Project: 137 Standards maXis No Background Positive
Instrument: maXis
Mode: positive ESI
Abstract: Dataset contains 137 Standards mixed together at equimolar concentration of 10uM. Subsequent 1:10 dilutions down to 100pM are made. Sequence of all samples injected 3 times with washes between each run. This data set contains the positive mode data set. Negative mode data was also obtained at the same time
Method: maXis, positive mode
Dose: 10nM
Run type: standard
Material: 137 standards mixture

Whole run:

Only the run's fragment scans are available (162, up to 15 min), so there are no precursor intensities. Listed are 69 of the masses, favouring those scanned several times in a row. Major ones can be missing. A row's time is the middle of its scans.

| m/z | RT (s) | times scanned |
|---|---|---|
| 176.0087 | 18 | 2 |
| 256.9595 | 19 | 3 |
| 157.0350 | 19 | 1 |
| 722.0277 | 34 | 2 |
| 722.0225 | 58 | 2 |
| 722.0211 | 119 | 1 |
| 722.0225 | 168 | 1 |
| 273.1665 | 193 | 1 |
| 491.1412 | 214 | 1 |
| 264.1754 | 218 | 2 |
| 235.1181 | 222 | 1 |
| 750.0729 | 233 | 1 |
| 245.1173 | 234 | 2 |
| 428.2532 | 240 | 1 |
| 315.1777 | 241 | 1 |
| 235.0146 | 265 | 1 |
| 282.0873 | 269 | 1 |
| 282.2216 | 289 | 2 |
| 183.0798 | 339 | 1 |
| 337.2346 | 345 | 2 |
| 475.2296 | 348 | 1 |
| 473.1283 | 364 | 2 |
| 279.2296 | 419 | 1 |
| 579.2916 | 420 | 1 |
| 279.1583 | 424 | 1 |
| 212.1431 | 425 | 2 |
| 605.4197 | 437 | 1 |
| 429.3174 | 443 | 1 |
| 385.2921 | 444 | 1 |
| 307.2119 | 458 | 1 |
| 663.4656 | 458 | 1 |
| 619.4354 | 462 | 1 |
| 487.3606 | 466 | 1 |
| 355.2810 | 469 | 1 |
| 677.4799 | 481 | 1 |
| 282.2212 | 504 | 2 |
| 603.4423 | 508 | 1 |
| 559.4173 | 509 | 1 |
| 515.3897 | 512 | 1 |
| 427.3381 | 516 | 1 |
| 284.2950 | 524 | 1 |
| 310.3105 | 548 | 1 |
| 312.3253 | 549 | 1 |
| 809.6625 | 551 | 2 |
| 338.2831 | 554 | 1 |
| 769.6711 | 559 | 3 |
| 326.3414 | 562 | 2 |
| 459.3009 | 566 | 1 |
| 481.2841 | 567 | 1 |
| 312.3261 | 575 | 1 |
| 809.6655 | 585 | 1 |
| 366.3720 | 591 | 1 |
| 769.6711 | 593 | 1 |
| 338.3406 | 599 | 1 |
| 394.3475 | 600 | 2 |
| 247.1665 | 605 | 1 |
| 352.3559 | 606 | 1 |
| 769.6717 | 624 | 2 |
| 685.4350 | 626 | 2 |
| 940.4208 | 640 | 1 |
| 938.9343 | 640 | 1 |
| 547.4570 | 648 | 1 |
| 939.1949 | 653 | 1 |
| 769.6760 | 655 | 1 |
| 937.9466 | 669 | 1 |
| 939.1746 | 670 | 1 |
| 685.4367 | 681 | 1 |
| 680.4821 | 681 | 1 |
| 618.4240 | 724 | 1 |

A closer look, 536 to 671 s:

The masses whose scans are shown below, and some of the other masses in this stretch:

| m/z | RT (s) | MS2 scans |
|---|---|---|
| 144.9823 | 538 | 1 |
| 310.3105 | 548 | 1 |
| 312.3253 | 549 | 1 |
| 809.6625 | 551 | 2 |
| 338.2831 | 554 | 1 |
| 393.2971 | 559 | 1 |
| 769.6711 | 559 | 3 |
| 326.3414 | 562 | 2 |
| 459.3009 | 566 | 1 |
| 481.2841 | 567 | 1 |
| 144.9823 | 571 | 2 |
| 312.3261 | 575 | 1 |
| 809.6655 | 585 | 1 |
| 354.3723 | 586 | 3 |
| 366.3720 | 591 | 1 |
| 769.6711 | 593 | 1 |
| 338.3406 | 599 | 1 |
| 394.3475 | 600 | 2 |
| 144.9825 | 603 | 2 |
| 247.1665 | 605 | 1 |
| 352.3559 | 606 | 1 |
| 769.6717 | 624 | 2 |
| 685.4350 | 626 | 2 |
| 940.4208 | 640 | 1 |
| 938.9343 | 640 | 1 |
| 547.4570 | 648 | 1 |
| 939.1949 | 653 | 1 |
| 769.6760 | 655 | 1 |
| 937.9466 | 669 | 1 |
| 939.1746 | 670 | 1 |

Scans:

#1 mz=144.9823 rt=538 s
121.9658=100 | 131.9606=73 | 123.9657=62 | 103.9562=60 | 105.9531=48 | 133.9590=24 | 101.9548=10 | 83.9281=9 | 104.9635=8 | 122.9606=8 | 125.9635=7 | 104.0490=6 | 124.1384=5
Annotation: Likely inorganic or metal-containing ion. Confidence 0.80.

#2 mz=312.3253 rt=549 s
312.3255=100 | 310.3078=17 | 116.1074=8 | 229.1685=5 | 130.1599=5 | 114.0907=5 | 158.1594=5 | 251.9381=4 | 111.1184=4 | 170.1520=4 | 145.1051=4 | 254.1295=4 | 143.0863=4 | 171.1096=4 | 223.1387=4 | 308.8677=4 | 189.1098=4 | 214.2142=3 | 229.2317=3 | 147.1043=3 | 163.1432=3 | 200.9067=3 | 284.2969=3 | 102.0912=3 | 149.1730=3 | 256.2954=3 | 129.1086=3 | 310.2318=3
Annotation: Ion formula probably C20H42NO+.

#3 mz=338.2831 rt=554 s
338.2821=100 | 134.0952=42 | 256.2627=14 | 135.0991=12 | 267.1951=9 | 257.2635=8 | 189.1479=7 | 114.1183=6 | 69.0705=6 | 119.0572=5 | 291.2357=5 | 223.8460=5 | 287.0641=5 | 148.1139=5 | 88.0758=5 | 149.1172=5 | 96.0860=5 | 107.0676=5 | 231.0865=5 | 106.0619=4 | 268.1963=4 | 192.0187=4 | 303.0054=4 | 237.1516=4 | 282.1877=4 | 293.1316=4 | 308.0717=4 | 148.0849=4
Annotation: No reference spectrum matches. Formula: undetermined. Small ions: 88.0758 C4H10NO+, 69.0705 C5H9+.

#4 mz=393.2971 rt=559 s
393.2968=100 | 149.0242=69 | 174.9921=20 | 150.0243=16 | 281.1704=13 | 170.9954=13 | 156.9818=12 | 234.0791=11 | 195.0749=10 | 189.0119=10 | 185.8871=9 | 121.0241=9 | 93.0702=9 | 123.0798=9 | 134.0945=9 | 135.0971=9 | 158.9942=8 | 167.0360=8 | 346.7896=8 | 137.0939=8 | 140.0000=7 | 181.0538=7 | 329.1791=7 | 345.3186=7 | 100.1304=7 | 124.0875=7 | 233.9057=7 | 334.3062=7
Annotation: Ion formula probably C22H42NaO4+. This spectrum alone may not be enough to confirm it.

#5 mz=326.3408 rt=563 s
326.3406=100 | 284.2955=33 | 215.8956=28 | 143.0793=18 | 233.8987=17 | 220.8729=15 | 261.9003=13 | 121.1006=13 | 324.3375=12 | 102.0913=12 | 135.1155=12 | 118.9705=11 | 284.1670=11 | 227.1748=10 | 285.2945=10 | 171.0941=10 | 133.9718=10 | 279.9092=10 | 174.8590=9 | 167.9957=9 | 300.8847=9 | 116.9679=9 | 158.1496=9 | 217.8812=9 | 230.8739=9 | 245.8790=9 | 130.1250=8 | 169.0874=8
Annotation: Ion formula probably C21H44NO+. This scan alone may not settle the call.

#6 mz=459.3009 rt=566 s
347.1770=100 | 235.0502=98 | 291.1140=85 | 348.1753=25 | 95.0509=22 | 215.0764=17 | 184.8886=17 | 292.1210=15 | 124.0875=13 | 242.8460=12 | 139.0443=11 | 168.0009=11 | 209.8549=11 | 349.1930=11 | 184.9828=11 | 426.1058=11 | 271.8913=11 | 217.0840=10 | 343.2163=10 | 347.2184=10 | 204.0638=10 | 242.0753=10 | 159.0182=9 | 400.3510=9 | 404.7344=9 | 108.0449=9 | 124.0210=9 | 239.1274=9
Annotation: Ion formula probably C28H44O3P+. Confidence 0.68. Class: Benzene and substituted derivatives.
Peak assignments:
  235.0502 C12H12O3P+
  291.1140 C16H20O3P+ (loss of C12H24)
  292.1210 C16H21O3P+•
  347.1770 C20H28O3P+ (loss of C8H16)
  349.1930 C20H30O3P+ (loss of C8H14)

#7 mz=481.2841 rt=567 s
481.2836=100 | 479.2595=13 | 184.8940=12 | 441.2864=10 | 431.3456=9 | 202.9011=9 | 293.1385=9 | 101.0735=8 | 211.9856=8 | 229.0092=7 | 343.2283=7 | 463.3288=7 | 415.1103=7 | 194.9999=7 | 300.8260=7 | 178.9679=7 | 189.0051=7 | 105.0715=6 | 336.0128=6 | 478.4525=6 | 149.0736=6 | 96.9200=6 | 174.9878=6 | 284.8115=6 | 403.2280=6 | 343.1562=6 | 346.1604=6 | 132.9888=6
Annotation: Ion formula probably C28H43NaO3P+. Another ion of the same compound would help confirm this.

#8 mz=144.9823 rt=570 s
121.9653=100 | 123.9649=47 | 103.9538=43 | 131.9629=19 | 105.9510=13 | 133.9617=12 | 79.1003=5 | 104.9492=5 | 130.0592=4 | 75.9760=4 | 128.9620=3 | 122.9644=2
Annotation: Likely inorganic or metal-containing ion. Confidence 0.80.

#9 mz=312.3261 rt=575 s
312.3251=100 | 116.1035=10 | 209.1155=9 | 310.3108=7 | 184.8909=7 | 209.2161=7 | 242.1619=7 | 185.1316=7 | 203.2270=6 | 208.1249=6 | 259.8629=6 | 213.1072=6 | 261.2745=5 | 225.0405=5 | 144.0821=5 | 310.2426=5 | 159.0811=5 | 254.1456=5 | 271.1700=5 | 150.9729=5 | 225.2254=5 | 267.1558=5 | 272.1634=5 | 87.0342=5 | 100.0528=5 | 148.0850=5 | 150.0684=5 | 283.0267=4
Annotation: Ion formula probably C20H42NO+. This scan alone may not settle the call.

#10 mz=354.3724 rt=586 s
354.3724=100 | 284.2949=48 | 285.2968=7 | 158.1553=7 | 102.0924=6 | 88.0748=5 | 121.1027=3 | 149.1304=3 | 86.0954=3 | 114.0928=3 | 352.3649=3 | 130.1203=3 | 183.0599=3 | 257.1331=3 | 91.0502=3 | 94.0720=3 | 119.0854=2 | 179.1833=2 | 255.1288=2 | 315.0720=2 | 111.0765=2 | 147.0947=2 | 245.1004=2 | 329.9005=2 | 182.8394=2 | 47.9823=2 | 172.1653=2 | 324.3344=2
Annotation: Likely formula C23H47NO ([M+H]+, ion C23H48NO+). Confidence 0.93. Class: Fatty Acyls.
Peak assignments:
  86.0954 C5H12N+
  88.0748 C4H10NO+
  284.2949 C18H38NO+ (loss of C5H10)
  354.3724 C23H48NO+ precursor
Candidates for C23H47NO [M+H]+, with the chance of each:
  amylamine-C18:0, CCCCCCCCCCCCCCCCCC(=O)NCCCCC, p=0.07
  N-(3-methylbutyl)octadecanamide, CCCCCCCCCCCCCCCCCC(=O)NCCC(C)C, p=0.07
  something else, p=0.86

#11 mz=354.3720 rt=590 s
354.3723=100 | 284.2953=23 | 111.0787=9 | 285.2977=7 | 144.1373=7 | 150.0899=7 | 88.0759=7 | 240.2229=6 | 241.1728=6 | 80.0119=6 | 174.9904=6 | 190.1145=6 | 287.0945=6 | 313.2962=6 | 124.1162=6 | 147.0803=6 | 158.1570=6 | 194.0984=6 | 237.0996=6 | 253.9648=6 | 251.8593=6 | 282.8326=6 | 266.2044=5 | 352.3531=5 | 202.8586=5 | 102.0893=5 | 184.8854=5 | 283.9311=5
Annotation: The ion is C23H48NO+. This scan alone may not settle the call.

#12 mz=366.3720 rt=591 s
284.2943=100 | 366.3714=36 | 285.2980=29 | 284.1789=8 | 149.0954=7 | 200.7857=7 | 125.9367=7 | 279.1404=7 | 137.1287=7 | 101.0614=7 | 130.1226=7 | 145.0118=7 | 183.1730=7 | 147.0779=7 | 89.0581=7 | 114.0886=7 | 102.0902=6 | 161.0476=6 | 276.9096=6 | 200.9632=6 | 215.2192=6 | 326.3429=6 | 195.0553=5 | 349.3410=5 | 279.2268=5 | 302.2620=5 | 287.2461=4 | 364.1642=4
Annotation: The ion is C24H48NO+. Confidence 0.93.
Peak assignments:
  102.0902 C5H12NO+
  130.1226 C7H16NO+
  183.1730 C12H23O+ (loss of C12H25N)
  284.2943 C18H38NO+ (loss of C6H10)
  326.3429 C21H44NO+ (loss of C3H4)
  366.3714 C24H48NO+ precursor

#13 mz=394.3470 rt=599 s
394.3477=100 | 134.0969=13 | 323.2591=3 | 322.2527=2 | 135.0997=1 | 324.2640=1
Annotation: [M+H]+ of C28H43N, probably DODPA, CC(C)(C)CC(C)(C)c1ccc(Nc2ccc(C(C)(C)CC(C)(C)C)cc2)cc1. Confidence 0.71. Class: Benzene and substituted derivatives.
Peak assignments:
  134.0969 C9H12N+
  322.2527 C23H32N+ from *C(C)(C)c1ccc(Nc2ccc(C(C)(C)CC(C)(C)C)cc2)cc1
  323.2591 C23H33N+•
  394.3477 C28H44N+ precursor
Candidates for C28H43N [M+H]+, with the chance of each:
  DODPA, CC(C)(C)CC(C)(C)c1ccc(Nc2ccc(C(C)(C)CC(C)(C)C)cc2)cc1, p=0.71
  CCCCCC(C)(C)c1ccc(Nc2ccc(C(C)(C)CCCCC)cc2)cc1, p=0.12
  CCC(C)(C)C(C)(C)c1ccc(Nc2ccc(C(C)(C)C(C)(C)CC)cc2)cc1, p=0.04
  something else, p=0.13

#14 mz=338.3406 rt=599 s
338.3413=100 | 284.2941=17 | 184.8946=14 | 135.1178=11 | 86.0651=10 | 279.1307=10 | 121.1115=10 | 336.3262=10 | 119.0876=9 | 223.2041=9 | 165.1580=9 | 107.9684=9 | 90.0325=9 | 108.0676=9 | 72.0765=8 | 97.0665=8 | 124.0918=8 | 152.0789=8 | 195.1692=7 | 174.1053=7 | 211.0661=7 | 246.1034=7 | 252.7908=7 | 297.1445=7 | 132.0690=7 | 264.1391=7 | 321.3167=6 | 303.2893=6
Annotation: Ion formula probably C22H44NO+.

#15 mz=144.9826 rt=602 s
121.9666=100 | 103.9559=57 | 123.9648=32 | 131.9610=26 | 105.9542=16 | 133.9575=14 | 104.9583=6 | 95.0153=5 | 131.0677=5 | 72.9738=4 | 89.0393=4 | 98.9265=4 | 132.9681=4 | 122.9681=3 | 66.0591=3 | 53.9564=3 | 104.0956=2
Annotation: Likely inorganic or metal-containing ion. Confidence 0.80.

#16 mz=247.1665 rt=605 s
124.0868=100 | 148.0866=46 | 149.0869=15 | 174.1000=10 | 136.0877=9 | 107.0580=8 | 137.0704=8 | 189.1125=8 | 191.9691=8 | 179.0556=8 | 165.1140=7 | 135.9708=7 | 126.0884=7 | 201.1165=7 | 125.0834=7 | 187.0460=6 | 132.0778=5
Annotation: The ion is C12H19N6+. This scan alone may not settle the call. Confidence 0.94.
Peak assignments:
  124.0868 C6H10N3+ (loss of C6H9N3)
  136.0877 C7H10N3+ (loss of C5H9N3)
  148.0866 C8H10N3+ (loss of C4H9N3)
  165.1140 C8H13N4+ (loss of C4H6N2)
  189.1125 C10H13N4+ (loss of C2H6N2)

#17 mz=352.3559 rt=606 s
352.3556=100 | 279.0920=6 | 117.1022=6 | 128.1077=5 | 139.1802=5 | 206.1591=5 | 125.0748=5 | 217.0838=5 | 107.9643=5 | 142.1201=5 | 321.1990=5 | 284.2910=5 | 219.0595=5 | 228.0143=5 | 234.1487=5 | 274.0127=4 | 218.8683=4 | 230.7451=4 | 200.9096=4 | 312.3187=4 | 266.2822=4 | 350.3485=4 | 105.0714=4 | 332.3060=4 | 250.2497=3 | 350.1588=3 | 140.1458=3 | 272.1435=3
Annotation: Ion formula probably C23H46NO+. This scan alone may not settle the call.

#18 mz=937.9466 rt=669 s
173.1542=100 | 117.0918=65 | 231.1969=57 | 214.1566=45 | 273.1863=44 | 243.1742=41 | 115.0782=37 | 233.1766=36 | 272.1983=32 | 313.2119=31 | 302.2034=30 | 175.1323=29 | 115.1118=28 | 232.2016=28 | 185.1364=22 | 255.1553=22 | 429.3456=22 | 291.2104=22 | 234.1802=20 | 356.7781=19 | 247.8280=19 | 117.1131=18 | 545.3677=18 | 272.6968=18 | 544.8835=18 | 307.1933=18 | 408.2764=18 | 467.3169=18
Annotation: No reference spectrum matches. Formula: undetermined. Small ions: 173.1542 C10H21O2+, 117.1131 C4H13N4+, 117.0918 C6H13O2+.

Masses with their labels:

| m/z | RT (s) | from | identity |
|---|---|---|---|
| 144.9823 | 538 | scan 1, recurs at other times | probably an inorganic or metal-containing ion (perhaps background, or a peak's tail) |
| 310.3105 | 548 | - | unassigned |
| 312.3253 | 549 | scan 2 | tentatively C20H42NO+ |
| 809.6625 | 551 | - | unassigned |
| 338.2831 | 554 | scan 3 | unassigned |
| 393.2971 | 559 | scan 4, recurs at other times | tentatively C22H42NaO4+ (perhaps background, or a peak's tail) |
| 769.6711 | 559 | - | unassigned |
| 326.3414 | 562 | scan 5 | tentatively C21H44NO+ |
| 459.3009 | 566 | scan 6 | tentatively C28H44O3P+ |
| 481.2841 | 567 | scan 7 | tentatively C28H43NaO3P+ |
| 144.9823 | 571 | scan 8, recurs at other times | probably an inorganic or metal-containing ion (perhaps background, or a peak's tail) |
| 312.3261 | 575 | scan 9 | tentatively C20H42NO+ |
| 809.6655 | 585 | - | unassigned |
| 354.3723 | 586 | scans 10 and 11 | probably C23H47NO [M+H]+ |
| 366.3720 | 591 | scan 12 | C24H48NO+ |
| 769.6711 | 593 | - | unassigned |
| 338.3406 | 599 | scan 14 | tentatively C22H44NO+ |
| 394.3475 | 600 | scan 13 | likely DODPA, C28H43N [M+H]+, usually a lab contaminant |
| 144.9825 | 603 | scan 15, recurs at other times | probably an inorganic or metal-containing ion (perhaps background, or a peak's tail) |
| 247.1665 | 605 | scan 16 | probably C12H19N6+ |
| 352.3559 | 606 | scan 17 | tentatively C23H46NO+ |
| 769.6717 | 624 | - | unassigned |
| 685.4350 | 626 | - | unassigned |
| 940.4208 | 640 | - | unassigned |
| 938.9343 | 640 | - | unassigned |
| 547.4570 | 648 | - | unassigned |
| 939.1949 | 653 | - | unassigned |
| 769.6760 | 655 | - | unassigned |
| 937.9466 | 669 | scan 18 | unassigned |
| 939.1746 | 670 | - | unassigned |